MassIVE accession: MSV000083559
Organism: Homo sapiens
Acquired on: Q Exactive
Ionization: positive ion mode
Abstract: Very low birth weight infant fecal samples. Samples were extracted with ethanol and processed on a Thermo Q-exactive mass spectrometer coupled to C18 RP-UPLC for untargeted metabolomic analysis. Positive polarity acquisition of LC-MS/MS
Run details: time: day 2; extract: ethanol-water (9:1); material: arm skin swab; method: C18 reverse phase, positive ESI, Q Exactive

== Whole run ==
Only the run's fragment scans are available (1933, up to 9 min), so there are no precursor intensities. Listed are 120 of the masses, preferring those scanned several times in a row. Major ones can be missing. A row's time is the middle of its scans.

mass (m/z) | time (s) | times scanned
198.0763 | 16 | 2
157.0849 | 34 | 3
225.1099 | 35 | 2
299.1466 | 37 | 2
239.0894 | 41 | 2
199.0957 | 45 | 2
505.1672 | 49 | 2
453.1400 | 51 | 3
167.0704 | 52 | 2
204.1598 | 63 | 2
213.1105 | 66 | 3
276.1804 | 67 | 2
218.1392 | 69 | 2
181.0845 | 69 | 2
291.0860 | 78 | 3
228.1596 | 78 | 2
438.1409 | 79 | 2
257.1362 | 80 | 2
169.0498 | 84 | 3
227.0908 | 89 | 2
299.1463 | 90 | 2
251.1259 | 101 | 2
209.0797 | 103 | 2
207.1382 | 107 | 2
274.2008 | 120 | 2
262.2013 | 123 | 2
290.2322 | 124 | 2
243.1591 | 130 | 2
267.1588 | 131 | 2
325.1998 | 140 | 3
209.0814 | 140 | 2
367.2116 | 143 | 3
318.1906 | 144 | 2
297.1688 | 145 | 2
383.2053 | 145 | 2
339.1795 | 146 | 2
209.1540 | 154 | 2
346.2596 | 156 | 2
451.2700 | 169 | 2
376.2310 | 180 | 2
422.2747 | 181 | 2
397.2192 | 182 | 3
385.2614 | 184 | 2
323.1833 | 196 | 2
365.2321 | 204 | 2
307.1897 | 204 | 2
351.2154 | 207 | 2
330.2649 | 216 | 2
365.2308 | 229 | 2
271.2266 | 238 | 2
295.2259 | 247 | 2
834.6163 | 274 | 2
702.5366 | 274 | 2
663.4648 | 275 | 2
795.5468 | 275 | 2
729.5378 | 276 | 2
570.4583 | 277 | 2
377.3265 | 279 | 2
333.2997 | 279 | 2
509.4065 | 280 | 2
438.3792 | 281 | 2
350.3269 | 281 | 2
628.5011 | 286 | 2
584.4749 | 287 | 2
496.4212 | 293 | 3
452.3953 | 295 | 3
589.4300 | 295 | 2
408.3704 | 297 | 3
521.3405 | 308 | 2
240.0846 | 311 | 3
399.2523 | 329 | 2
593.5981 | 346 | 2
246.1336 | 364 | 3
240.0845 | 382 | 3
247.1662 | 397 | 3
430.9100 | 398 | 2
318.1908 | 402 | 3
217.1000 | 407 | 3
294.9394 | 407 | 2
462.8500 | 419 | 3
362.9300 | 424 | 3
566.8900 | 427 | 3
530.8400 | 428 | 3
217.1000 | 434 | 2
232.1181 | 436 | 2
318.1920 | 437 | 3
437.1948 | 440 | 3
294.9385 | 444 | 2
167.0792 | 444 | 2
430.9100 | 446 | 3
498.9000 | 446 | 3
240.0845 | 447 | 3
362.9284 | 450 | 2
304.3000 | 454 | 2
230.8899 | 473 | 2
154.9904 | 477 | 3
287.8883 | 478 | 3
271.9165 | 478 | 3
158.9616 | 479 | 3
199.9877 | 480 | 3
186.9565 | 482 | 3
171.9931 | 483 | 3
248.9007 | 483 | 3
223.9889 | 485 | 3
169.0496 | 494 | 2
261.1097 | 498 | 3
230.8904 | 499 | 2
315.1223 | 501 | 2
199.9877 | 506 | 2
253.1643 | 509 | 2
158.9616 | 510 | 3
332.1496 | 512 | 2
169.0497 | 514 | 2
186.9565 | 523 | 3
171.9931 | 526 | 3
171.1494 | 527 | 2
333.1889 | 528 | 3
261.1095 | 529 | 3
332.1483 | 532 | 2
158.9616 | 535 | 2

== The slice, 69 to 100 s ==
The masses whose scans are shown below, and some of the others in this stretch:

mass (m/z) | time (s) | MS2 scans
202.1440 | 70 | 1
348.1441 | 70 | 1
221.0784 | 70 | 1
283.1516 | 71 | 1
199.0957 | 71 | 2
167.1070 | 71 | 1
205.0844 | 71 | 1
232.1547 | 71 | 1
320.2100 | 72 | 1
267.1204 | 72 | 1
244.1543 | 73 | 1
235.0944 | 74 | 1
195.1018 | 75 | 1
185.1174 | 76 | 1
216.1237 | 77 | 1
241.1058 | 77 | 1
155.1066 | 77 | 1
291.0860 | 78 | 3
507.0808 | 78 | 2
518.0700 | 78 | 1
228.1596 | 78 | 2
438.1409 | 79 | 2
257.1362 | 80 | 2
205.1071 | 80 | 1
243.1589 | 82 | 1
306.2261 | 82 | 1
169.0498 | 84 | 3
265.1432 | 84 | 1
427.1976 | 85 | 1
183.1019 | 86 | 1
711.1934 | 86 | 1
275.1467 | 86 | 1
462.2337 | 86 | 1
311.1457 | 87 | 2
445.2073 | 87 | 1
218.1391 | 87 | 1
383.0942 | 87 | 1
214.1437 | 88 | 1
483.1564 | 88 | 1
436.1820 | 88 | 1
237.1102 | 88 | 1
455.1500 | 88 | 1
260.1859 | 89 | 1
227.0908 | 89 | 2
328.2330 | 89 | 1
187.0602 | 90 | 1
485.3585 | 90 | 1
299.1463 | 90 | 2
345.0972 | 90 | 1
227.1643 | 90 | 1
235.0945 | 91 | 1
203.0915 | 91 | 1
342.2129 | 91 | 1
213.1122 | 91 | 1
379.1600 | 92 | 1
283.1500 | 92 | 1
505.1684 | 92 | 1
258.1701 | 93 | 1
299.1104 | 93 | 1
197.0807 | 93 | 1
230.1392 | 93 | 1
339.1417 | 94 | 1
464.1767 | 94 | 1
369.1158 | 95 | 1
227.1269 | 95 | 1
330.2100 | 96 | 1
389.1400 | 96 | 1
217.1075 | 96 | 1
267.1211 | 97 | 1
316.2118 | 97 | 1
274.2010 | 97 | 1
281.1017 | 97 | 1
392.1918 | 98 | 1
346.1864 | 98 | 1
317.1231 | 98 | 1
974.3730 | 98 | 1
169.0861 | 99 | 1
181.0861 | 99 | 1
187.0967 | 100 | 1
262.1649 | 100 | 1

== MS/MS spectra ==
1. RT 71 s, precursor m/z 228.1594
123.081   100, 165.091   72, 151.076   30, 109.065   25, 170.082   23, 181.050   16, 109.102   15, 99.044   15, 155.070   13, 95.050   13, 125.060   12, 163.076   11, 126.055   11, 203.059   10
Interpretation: Composition C12H22NO3+; not identified further.
Annotated peaks:
  95.050 C6H7O+
  99.044 C5H7O2+
  109.065 C7H9O+
  109.102 C8H13+
  125.060 C7H9O2+
  151.076 C9H11O2+
  155.070 C8H11O3+ (C4H11N lost)
  165.091 C10H13O2+
  170.082 C8H12NO3+ (C4H10 lost)

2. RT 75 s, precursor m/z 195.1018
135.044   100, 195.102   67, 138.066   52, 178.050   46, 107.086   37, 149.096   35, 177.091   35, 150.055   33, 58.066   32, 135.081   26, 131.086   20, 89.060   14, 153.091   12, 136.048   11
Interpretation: Composition C11H15O3+; not identified further.
Chance of each structure for C11H14O3 [M+H]+:
  Pestalafuranone A, CC=CC1=C(CCC(C)=O)COC1=O 0.06
  O=C1CCC2=C1C1CCCOC1OC2 0.05
  4-methylidene-2-oxaspiro[4.6]undecane-1,6-dione, C=C1COC(=O)C12CCCCCC2=O 0.03
  none of these 0.86
Annotated peaks:
  107.086 C8H11+ (C3H4O3 lost)
  131.086 C10H11+ (CH2O2 + H2O lost)
  135.044 C8H7O2+ (C3H8O lost)
  135.081 C9H11O+ (C2H4O2 lost)
  149.096 C10H13O+ (CH2O2 lost)
  153.091 C9H13O2+ (C2H2O lost)
  177.091 C11H13O2+ (H2O lost)
  195.102 C11H15O3+ precursor

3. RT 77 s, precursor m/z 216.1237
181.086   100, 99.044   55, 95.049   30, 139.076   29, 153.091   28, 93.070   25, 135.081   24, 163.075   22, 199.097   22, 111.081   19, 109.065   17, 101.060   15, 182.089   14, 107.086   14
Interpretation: Composition C10H18NO4+; not identified further.
Annotated peaks:
  93.070 C7H9+
  95.049 C6H7O+
  99.044 C5H7O2+
  101.060 C5H9O2+
  107.086 C8H11+
  109.065 C7H9O+
  111.081 C7H11O+
  135.081 C9H11O+
  139.076 C8H11O2+ (C2H7NO2 lost)
  153.091 C9H13O2+ (CH5NO2 lost)
  163.075 C10H11O2+ (2 H2O + NH3 lost)
  181.086 C10H13O3+ (H2O + NH3 lost)
  199.097 C10H15O4+ (NH3 lost)

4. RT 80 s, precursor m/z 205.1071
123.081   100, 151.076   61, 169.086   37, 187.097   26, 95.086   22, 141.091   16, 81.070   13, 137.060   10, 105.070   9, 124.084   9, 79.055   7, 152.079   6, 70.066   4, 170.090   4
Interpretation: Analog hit: Hydroxysebacic acid | O=C(O)CCCCCCC(O)CC(=O)O | [M+H]+ | delta -14.0157 | -CH2. That gives C9H16O5 ([M+H]+). The scaffold is a hypothesis.
Annotated peaks:
  79.055 C6H7+
  81.070 C6H9+
  95.086 C7H11+
  105.070 C8H9+
  141.091 C8H13O2+ (CH2O2 + H2O lost)
  151.076 C9H11O2+ (3 H2O lost)
  169.086 C9H13O3+ (2 H2O lost)
  187.097 C9H15O4+ (H2O lost)

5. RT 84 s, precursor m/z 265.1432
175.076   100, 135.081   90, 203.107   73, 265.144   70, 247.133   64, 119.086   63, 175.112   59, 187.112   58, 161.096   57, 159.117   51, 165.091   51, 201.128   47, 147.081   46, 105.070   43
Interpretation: Composition C15H21O4+; not identified further.
Annotated peaks:
  105.070 C8H9+
  119.086 C9H11+
  135.081 C9H11O+
  147.081 C10H11O+
  159.117 C12H15+
  161.096 C11H13O+
  165.091 C10H13O2+
  175.076 C11H11O2+ (C4H10O2 lost)
  175.112 C12H15O+ (C3H6O3 lost)
  187.112 C13H15O+ (C2H6O3 lost)
  201.128 C14H17O+ (CH2O2 + H2O lost)
  203.107 C13H15O2+ (C2H6O2 lost)
  247.133 C15H19O3+ (H2O lost)
  265.144 C15H21O4+ precursor

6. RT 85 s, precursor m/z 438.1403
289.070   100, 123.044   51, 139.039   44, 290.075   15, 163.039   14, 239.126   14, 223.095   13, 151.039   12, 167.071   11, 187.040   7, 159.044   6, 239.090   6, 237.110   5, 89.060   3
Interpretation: C20H24NO10+; most likely C20H20O10 as [M+NH4]+. No structure assigned.
Annotated peaks:
  123.044 C7H7O2+
  139.039 C7H7O3+
  151.039 C8H7O3+
  159.044 C10H7O2+
  163.039 C9H7O3+
  167.071 C9H11O3+
  187.040 C11H7O3+
  289.070 C15H13O6+

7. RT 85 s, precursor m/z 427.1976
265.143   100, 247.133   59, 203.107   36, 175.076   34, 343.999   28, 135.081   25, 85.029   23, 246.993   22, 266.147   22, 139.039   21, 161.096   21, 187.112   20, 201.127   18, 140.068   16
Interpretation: Composition C21H31O9+; not identified further.
Annotated peaks:
  85.029 C4H5O2+
  135.081 C9H11O+
  139.039 C7H7O3+
  161.096 C11H13O+
  175.076 C11H11O2+
  187.112 C13H15O+
  201.127 C14H17O+
  203.107 C13H15O2+
  247.133 C15H19O3+
  265.143 C15H21O4+

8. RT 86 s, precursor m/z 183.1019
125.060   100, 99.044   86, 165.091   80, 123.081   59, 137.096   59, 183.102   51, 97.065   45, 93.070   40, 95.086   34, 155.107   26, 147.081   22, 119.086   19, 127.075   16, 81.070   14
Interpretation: Composition C10H15O3+; not identified further.
Annotated peaks:
  81.070 C6H9+
  93.070 C7H9+ (C3H6O3 lost)
  95.086 C7H11+ (C3H4O3 lost)
  97.065 C6H9O+ (C4H6O2 lost)
  99.044 C5H7O2+ (C5H8O lost)
  119.086 C9H11+ (CH2O2 + H2O lost)
  125.060 C7H9O2+ (C3H6O lost)
  127.075 C7H11O2+ (C3H4O lost)
  137.096 C9H13O+ (CH2O2 lost)
  147.081 C10H11O+ (2 H2O lost)
  155.107 C9H15O2+ (CO lost)
  165.091 C10H13O2+ (H2O lost)
  183.102 C10H15O3+ precursor

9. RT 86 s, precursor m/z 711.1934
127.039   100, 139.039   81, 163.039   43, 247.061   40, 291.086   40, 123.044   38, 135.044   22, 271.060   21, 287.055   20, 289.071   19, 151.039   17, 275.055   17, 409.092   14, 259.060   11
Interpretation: C35H35O16+; most likely C35H34O16 as [M+H]+. No structure assigned.
Chance of each structure for C35H34O16 [M+H]+:
  Oc1cc(O)c2c(c1)OC(c1ccc(O)c(O)c1)C(OC1OCC(O)C(O)C1O)C2c1c(O)cc(O)c2c1OC(c1ccc(O)c(O)c1)C(O)C2 (in silico) 0.16
  Oc1cc(O)c2c(c1)OC(c1ccc(O)c(O)c1)C(O)C2c1c(OC2OCC(O)C(O)C2O)cc(O)c2c1OC(c1ccc(O)c(O)c1)C(O)C2 0.06
  none of these 0.78
Annotated peaks:
  123.044 C7H7O2+
  127.039 C6H7O3+
  135.044 C8H7O2+
  139.039 C7H7O3+
  151.039 C8H7O3+
  163.039 C9H7O3+
  247.061 C13H11O5+
  259.060 C14H11O5+
  271.060 C15H11O5+
  275.055 C14H11O6+
  287.055 C15H11O6+
  289.071 C15H13O6+
  291.086 C15H15O6+
  409.092 C22H17O8+

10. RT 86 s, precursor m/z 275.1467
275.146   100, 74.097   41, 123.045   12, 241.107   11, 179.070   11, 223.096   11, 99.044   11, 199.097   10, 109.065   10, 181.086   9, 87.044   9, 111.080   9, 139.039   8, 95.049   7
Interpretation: Tentative composition C11H24NaO6+. This ion alone may not settle the call.

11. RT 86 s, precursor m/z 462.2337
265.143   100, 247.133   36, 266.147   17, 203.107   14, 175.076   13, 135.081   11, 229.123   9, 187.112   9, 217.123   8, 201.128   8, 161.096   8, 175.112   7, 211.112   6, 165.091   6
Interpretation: C21H36NO10+; most likely C21H32O10 as [M+NH4]+. No structure assigned. Likely class: Prenol lipids.
Chance of each structure for C21H32O10 [M+NH4]+:
  dihydrophaseic acid 4-O-glucoside, CC(C=CC1(O)C2(C)COC1(C)CC(OC1OC(CO)C(O)C(O)C1O)C2)=CC(=O)O 0.28
  CC1C2(OC3OC(CO)C(O)C(O)C3O)CC34CC(=O)OC3(CC(O)C4C)C1(C)CO2 0.05
  none of these 0.67
Annotated peaks:
  135.081 C9H11O+
  161.096 C11H13O+
  165.091 C10H13O2+
  175.076 C11H11O2+
  175.112 C12H15O+
  187.112 C13H15O+
  201.128 C14H17O+
  203.107 C13H15O2+
  211.112 C15H15O+
  217.123 C14H17O2+
  229.123 C15H17O2+
  247.133 C15H19O3+
  265.143 C15H21O4+

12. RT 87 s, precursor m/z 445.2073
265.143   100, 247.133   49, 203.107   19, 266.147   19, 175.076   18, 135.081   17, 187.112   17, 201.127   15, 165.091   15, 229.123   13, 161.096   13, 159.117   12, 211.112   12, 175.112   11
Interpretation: Elutes with scan 11, and together they fit one molecule, C21H32O10, as [M+NH4]+ there and [M+H]+ here. Level 3: C21H32O10 | [M+H]+ | CC(C=CC1(O)C2(C)COC1(C)CC(OC1OC(CO)C(O)C(O)C1O)C2)=CC(=O)O or isomer.
Annotated peaks:
  135.081 C9H11O+
  159.117 C12H15+
  161.096 C11H13O+
  175.076 C11H11O2+
  187.112 C13H15O+
  201.127 C14H17O+
  211.112 C15H15O+
  229.123 C15H17O2+
  247.133 C15H19O3+
  265.143 C15H21O4+

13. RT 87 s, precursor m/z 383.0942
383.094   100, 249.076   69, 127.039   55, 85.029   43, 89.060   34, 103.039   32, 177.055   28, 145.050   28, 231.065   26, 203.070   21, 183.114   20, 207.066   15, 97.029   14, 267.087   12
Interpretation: Likely Benzoic acid + 1O, 2MeO, O-Hex, COc1cc(C(=O)OC2OC(CO)C(O)C(O)C2O)cc(OC)c1O or a close isomer (C15H20O10, [M+Na]+). A better scan would help confirm this.
Chance of each structure for C15H20O10 [M+Na]+:
  Benzoic acid + 1O, 2MeO, O-Hex, COc1cc(C(=O)OC2OC(CO)C(O)C(O)C2O)cc(OC)c1O 0.11
  Glucosyringic acid, COc1cc(C(=O)O)cc(OC)c1OC1OC(CO)C(O)C(O)C1O 0.03
  none of these 0.86
Annotated peaks:
  85.029 C4H5O2+
  89.060 C4H9O2+
  97.029 C5H5O2+
  103.039 C4H7O3+
  127.039 C6H7O3+
  145.050 C6H9O4+
  177.055 C10H9O3+
  203.070 C12H11O3+
  207.066 C11H11O4+
  231.065 C13H11O4+
  249.076 C13H13O5+
  267.087 C13H15O6+
  383.094 C15H20NaO10+ precursor

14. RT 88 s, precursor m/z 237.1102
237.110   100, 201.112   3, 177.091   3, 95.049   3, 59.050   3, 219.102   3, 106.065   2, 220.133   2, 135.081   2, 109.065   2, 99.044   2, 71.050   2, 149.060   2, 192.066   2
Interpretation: C11H18NaO4+; most likely C11H18O4 as [M+Na]+. No structure assigned. A better scan would help confirm this.
Annotated peaks:
  59.050 C3H7O+
  71.050 C4H7O+
  95.049 C6H7O+
  99.044 C5H7O2+
  109.065 C7H9O+
  135.081 C9H11O+
  149.060 C9H9O2+
  177.091 C11H13O2+
  201.112 C10H17O4+ (CHNa lost)
  237.110 C11H18NaO4+ precursor

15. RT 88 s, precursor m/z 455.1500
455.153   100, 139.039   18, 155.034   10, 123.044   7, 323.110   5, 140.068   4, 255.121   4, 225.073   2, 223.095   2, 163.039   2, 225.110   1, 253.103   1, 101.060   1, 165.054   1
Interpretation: Small ions: 123.044 C7H7O2+, 101.060 C5H9O2+.

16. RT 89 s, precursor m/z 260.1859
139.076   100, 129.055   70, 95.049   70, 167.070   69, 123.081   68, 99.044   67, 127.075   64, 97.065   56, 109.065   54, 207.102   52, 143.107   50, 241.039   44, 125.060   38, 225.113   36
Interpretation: C13H26NO4+; most likely C13H22O4 as [M+NH4]+. No structure assigned. A better scan would help confirm this.
Annotated peaks:
  95.049 C6H7O+
  97.065 C6H9O+
  99.044 C5H7O2+
  109.065 C7H9O+
  125.060 C7H9O2+
  127.075 C7H11O2+
  129.055 C6H9O3+
  139.076 C8H11O2+
  143.107 C8H15O2+

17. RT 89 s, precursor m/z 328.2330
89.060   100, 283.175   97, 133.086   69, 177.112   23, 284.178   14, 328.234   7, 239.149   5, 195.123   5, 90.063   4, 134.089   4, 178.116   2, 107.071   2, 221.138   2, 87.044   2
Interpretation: [M+NH4]+ of C14H30O7; best candidate, uncertain: CCOCCOCCOCCOCCOCCOCCO.
Chance of each structure for C14H30O7 [M+NH4]+:
  CCOCCOCCOCCOCCOCCOCCO 0.63
  none of these 0.37
Annotated peaks:
  89.060 C4H9O2+
  133.086 C6H13O3+
  177.112 C8H17O4+
  195.123 C8H19O5+
  239.149 C10H23O6+ (C4H11NO lost)
  283.175 C12H27O7+ (C2H7N lost)
  328.234 C14H34NO7+ precursor

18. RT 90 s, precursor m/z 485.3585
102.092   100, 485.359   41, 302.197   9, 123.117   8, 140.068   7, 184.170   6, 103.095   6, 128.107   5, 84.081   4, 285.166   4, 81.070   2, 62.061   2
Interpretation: Likely CC1(C)CC(OC(=O)CCC(=O)OC2CC(C)(C)N(CCO)C(C)(C)C2)CC(C)(C)N1CCO (C26H48N2O6, [M+H]+). Likely class: Piperidines.
Chance of each structure for C26H48N2O6 [M+H]+:
  CC1(C)CC(OC(=O)CCC(=O)OC2CC(C)(C)N(CCO)C(C)(C)C2)CC(C)(C)N1CCO 0.72
  CCON1C(C)(C)CC(OC(=O)CCC(=O)OC2CC(C)(C)N(OCC)C(C)(C)C2)CC1(C)C 0.04
  none of these 0.24
Annotated peaks:
  84.081 C5H10N+ tetrahydropyridinium (piperidine type)
  102.092 C5H12NO+
  123.117 C9H15+
  128.107 C7H14NO+
  184.170 C11H22NO+ (*C1CC(C)(C)N(CCO)C(C)(C)C1)
  302.197 C15H28NO5+ (*OC(=O)CCC(=O)OC1CC(C)(C)N(CCO)C(C)(C)C1)
  485.359 C26H49N2O6+ precursor

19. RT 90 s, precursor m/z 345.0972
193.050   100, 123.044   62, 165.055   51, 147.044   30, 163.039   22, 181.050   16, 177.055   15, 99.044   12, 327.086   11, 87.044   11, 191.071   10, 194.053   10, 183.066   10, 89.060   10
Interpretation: C18H17O7+; most likely C18H16O7 as [M+H]+. No structure assigned.
Annotated peaks:
  87.044 C4H7O2+
  89.060 C4H9O2+
  99.044 C5H7O2+
  123.044 C7H7O2+
  147.044 C9H7O2+
  163.039 C9H7O3+
  165.055 C9H9O3+
  177.055 C10H9O3+
  181.050 C9H9O4+
  183.066 C9H11O4+
  191.071 C11H11O3+
  193.050 C10H9O4+
  327.086 C18H15O6+ (H2O lost)

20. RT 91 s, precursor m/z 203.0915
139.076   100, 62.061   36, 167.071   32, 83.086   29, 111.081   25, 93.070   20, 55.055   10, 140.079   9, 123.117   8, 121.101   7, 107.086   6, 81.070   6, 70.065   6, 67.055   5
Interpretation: C9H15O5+; most likely C9H14O5 as [M+H]+. No structure assigned.
Annotated peaks:
  55.055 C4H7+
  67.055 C5H7+
  81.070 C6H9+
  83.086 C6H11+
  93.070 C7H9+
  107.086 C8H11+ (CH4O5 lost)
  111.081 C7H11O+ (C2H4O4 lost)
  139.076 C8H11O2+ (CH2O2 + H2O lost)
  167.071 C9H11O3+ (2 H2O lost)

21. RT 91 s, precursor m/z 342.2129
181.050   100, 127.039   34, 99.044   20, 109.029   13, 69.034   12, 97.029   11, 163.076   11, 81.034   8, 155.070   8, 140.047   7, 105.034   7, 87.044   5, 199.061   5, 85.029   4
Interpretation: Tentative composition C14H32NO8+.
Annotated peaks:
  69.034 C4H5O+
  81.034 C5H5O+
  85.029 C4H5O2+
  87.044 C4H7O2+
  97.029 C5H5O2+
  99.044 C5H7O2+
  105.034 C7H5O+
  109.029 C6H5O2+
  127.039 C6H7O3+
  155.070 C8H11O3+
  163.076 C10H11O2+
  181.050 C9H9O4+

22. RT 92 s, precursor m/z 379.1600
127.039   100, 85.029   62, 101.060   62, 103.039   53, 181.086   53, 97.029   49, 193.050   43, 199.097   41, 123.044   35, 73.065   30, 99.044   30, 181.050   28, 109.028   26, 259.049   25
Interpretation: Composition C16H27O10+; not identified further. A better scan would help confirm this.
Annotated peaks:
  73.065 C4H9O+
  85.029 C4H5O2+
  97.029 C5H5O2+
  99.044 C5H7O2+
  101.060 C5H9O2+
  103.039 C4H7O3+
  109.028 C6H5O2+
  123.044 C7H7O2+
  127.039 C6H7O3+
  181.050 C9H9O4+
  181.086 C10H13O3+
  193.050 C10H9O4+
  199.097 C10H15O4+

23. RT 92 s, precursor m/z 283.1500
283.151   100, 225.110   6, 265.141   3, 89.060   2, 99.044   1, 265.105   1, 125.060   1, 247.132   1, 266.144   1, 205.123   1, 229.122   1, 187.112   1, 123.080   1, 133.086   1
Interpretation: C13H24NaO5+; most likely C13H24O5 as [M+Na]+. No structure assigned.
Annotated peaks:
  89.060 C4H9O2+
  99.044 C5H7O2+
  125.060 C7H9O2+
  133.086 C6H13O3+
  187.112 C13H15O+
  205.123 C13H17O2+
  225.110 C10H18NaO4+ (C3H6O lost)
  265.141 C13H22NaO4+ (H2O lost)
  283.151 C13H24NaO5+ precursor

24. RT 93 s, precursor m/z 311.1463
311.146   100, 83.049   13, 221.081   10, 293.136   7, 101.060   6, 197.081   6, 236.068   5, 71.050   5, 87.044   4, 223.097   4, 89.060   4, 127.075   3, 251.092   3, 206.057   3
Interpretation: C14H24NaO6+; most likely C14H24O6 as [M+Na]+. No structure assigned. A better scan would help confirm this.
Annotated peaks:
  71.050 C4H7O+
  83.049 C5H7O+
  87.044 C4H7O2+
  89.060 C4H9O2+
  101.060 C5H9O2+
  127.075 C7H11O2+
  197.081 C10H13O4+
  223.097 C12H15O4+
  293.136 C14H22NaO5+ (H2O lost)
  311.146 C14H24NaO6+ precursor

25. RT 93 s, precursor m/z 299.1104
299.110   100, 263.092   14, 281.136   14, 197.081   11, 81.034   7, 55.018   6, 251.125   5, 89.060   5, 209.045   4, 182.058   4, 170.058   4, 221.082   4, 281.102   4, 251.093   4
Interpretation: Small ions: 89.060 C4H9O2+, 81.034 C5H5O+, 55.018 C3H3O+. Possible markers: 89.060 (polyethylene glycol unit).

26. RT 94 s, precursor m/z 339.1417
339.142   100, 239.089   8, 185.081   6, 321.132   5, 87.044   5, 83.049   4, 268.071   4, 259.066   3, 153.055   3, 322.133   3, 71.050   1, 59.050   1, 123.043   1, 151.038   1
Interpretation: Tentative composition C15H24NaO7+.
Annotated peaks:
  59.050 C3H7O+
  71.050 C4H7O+
  83.049 C5H7O+
  87.044 C4H7O2+
  123.043 C5H8NaO2+
  151.038 C6H8NaO3+
  153.055 C8H9O3+
  185.081 C9H13O4+
  239.089 C10H16NaO5+
  321.132 C15H22NaO6+ (H2O lost)
  339.142 C15H24NaO7+ precursor

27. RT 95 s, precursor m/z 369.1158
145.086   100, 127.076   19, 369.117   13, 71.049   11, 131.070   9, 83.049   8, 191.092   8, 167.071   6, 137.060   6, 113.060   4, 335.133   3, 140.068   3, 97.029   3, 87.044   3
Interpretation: C15H22NaO9+; most likely C15H22O9 as [M+Na]+. No structure assigned. A better scan would help confirm this.
Annotated peaks:
  71.049 C4H7O+
  83.049 C5H7O+
  127.076 C7H11O2+
  131.070 C6H11O3+
  137.060 C8H9O2+
  145.086 C7H13O3+
  167.071 C9H11O3+
  191.092 C8H15O5+
  369.117 C15H22NaO9+ precursor

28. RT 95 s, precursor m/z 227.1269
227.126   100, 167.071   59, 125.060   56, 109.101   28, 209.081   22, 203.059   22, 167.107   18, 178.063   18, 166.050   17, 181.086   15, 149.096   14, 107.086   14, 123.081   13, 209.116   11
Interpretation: Tentative formulas, best first: C12H19O4+ 0.81. Under C12H19O4+: assigned ions: 209.116 C12H17O3+, 181.086 C10H13O3+, 167.107 C10H15O2+, 167.071 C9H11O3+, 149.096 C10H13O+, 125.060 C7H9O2+, 109.101 C8H13+, 107.086 C8H11+. Precursor loses H2O to 209.116, C2H6O to 181.086, C2H4O2 to 167.107.

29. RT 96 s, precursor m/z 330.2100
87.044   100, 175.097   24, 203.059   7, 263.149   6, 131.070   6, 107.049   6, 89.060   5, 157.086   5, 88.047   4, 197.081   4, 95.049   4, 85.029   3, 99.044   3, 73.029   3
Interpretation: Tentative formulas, best first: C17H32NO3S+ 0.28. Small ions: 89.060 C4H9O2+, 87.044 C4H7O2+.

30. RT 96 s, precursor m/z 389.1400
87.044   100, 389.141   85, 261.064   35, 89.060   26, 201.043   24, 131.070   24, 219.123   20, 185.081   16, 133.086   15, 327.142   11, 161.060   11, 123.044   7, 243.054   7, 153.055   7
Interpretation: C15H26NaO10+; most likely C15H26O10 as [M+Na]+. No structure assigned. This ion alone may not settle the call.
Annotated peaks:
  87.044 C4H7O2+
  89.060 C4H9O2+
  123.044 C7H7O2+
  131.070 C6H11O3+
  133.086 C6H13O3+
  153.055 C8H9O3+
  161.060 C10H9O2+
  185.081 C9H13O4+
  219.123 C10H19O5+
  327.142 C14H24NaO7+ (CH2O3 lost)
  389.141 C15H26NaO10+ precursor

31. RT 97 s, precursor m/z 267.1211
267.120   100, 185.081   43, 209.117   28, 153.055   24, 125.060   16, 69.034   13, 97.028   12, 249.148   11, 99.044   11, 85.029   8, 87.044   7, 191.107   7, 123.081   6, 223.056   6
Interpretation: Tentative composition C12H20NaO5+. A better scan would help confirm this.
Annotated peaks:
  69.034 C4H5O+
  85.029 C4H5O2+
  87.044 C4H7O2+
  97.028 C5H5O2+
  99.044 C5H7O2+
  125.060 C7H9O2+
  153.055 C8H9O3+
  185.081 C9H13O4+ (C3H7NaO lost)
  191.107 C12H15O2+
  209.117 C12H17O3+
  267.120 C12H20NaO5+ precursor

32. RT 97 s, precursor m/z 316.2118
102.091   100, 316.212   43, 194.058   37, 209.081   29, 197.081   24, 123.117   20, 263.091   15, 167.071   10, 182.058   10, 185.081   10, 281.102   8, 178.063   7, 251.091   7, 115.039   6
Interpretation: C16H30NO5+; most likely C16H29NO5 as [M+H]+. No structure assigned. A better scan would help confirm this.
Chance of each structure for C16H29NO5 [M+H]+:
  COC(=O)CCC(=O)OCCN1C(C)(C)CC(O)CC1(C)C 0.40
  C=C(CC(=O)OC)OOCCN1C(C)(C)CC(O)CC1(C)C 0.04
  none of these 0.56
Annotated peaks:
  102.091 C5H12NO+
  115.039 C5H7O3+
  123.117 C9H15+
  167.071 C9H11O3+
  185.081 C9H13O4+
  316.212 C16H30NO5+ precursor

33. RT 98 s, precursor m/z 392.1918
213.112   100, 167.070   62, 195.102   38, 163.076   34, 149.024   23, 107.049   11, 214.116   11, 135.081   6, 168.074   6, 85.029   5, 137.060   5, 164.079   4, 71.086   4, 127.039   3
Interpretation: [M+NH4]+ of C17H26O9; a weak lead is Dihydrosyringin, COc1cc(CCCO)cc(OC)c1OC1OC(CO)C(O)C(O)C1O or something close to it.
Annotated peaks:
  85.029 C4H5O2+
  107.049 C7H7O+
  135.081 C9H11O+
  137.060 C8H9O2+
  149.024 C8H5O3+
  163.076 C10H11O2+
  167.070 C9H11O3+
  195.102 C11H15O3+
  213.112 C11H17O4+

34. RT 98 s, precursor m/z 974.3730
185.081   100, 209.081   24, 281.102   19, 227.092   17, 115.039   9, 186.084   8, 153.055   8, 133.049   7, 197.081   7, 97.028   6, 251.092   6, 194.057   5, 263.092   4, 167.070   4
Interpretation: Tentative composition C40H64NO26+.
Annotated peaks:
  97.028 C5H5O2+
  115.039 C5H7O3+
  133.049 C5H9O4+
  153.055 C8H9O3+
  185.081 C9H13O4+
  197.081 C10H13O4+
  209.081 C11H13O4+
  227.092 C11H15O5+
  251.092 C13H15O5+
  263.092 C14H15O5+
  281.102 C14H17O6+

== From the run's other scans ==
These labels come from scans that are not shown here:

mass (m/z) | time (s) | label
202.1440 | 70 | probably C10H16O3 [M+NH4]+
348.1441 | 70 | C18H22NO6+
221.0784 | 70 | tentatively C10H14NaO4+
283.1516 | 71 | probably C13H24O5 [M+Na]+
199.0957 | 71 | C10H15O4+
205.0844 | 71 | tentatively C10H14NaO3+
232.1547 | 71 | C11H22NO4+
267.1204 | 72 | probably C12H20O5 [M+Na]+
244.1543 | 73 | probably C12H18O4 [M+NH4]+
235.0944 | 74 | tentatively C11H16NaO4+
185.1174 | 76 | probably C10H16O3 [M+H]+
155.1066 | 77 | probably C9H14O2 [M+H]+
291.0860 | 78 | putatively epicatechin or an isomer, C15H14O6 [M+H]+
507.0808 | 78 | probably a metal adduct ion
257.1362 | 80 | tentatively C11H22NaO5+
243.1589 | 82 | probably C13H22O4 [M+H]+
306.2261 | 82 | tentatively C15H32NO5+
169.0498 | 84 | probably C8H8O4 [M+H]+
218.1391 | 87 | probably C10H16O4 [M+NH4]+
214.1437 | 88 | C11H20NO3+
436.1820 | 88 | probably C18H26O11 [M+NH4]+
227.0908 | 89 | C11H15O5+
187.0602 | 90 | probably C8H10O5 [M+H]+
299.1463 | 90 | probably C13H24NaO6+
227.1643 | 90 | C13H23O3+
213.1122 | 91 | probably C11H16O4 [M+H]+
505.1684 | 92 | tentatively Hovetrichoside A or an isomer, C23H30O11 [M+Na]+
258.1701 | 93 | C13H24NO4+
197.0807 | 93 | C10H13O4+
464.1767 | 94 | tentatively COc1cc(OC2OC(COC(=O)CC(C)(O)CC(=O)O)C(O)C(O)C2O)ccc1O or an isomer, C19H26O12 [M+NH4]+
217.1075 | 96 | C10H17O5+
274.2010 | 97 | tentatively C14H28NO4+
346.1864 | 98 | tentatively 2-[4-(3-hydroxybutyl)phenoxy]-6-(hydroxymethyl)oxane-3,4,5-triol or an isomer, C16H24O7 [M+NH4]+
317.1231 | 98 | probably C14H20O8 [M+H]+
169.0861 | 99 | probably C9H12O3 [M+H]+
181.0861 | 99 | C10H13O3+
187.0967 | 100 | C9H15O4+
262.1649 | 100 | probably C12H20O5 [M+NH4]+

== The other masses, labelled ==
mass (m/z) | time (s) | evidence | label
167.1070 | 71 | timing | probably [M+H-H2O]+ of the molecule that gives 202.1440 (C10H16O3)
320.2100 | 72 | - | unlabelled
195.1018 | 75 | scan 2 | C11H15O3+
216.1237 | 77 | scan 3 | C10H18NO4+
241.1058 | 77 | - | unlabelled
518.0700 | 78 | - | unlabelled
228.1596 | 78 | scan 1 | C12H22NO3+
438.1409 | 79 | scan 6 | probably C20H20O10 [M+NH4]+
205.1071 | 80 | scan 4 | probably C9H16O5 [M+H]+
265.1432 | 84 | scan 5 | C15H21O4+
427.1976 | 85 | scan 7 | C21H31O9+
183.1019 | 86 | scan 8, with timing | probably [M+H-H2O]+ of the molecule that gives 218.1391 (C10H16O4)
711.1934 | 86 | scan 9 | probably C35H34O16 [M+H]+
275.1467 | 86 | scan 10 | tentatively C11H24NaO6+
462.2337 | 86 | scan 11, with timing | probably [M+NH4]+ of the molecule that gives 445.2073 (C21H32O10)
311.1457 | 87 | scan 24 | probably C14H24O6 [M+Na]+
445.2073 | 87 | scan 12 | tentatively CC(C=CC1(O)C2(C)COC1(C)CC(OC1OC(CO)C(O)C(O)C1O)C2)=CC(=O)O or an isomer, C21H32O10 [M+H]+
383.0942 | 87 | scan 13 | likely Benzoic acid + 1O, 2MeO, O-Hex or an isomer, C15H20O10 [M+Na]+
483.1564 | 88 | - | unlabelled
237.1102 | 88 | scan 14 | probably C11H18O4 [M+Na]+
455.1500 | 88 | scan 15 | unlabelled
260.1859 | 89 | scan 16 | probably C13H22O4 [M+NH4]+
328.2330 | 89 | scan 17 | tentatively CCOCCOCCOCCOCCOCCOCCO, C14H30O7 [M+NH4]+, usually a lab contaminant
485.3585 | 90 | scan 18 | likely CC1(C)CC(OC(=O)CCC(=O)OC2CC(C)(C)N(CCO)C(C)(C)C2)CC(C)(C)N1CCO, C26H48N2O6 [M+H]+, usually a lab contaminant
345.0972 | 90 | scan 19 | probably C18H16O7 [M+H]+
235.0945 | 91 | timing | probably [M+Na]+ of the molecule that gives 213.1122 (C11H16O4)
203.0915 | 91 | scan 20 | probably C9H14O5 [M+H]+
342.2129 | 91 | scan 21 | tentatively C14H32NO8+
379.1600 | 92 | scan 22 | probably C16H27O10+
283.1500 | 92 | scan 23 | probably C13H24O5 [M+Na]+
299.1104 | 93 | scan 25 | unlabelled
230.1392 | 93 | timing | probably [M+NH4]+ of the molecule that gives 213.1122 (C11H16O4)
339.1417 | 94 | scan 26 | tentatively C15H24NaO7+
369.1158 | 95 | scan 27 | probably C15H22O9 [M+Na]+
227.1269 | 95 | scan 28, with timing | probably [M+H-H2O]+ of the molecule that gives 262.1649 (C12H20O5)
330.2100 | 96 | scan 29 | unlabelled
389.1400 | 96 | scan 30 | probably C15H26O10 [M+Na]+
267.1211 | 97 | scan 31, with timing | probably [M+Na]+ of the molecule that gives 262.1649 (C12H20O5)
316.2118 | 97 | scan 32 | probably C16H29NO5 [M+H]+
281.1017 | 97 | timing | probably [M+H-2H2O]+ of the molecule that gives 317.1231 (C14H20O8)
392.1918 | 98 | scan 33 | tentatively Dihydrosyringin or an isomer, C17H26O9 [M+NH4]+
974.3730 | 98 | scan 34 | tentatively C40H64NO26+

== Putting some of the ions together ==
- At 70 s, 2 masses probably come from one molecule, C10H16O3: 202.1440 [M+NH4]+ and 167.1070 [M+H-H2O]+.
- At 87 s, 2 masses probably come from one molecule, tentatively CC(C=CC1(O)C2(C)COC1(C)CC(OC1OC(CO)C(O)C(O)C1O)C2)=CC(=O)O or an isomer (C21H32O10): 445.2073 [M+H]+ and 462.2337 [M+NH4]+.
- At 87 s, 2 masses probably come from one molecule, C10H16O4: 218.1391 [M+NH4]+ and 183.1019 [M+H-H2O]+.
- At 91 s, 3 masses probably come from one molecule, C11H16O4: 213.1122 [M+H]+, 235.0945 [M+Na]+ and 230.1392 [M+NH4]+.
- At 98 s, 2 masses probably come from one molecule, C14H20O8: 317.1231 [M+H]+ and 281.1017 [M+H-2H2O]+.
- At 100 s, 3 masses probably come from one molecule, C12H20O5: 262.1649 [M+NH4]+, 267.1211 [M+Na]+ and 227.1269 [M+H-H2O]+.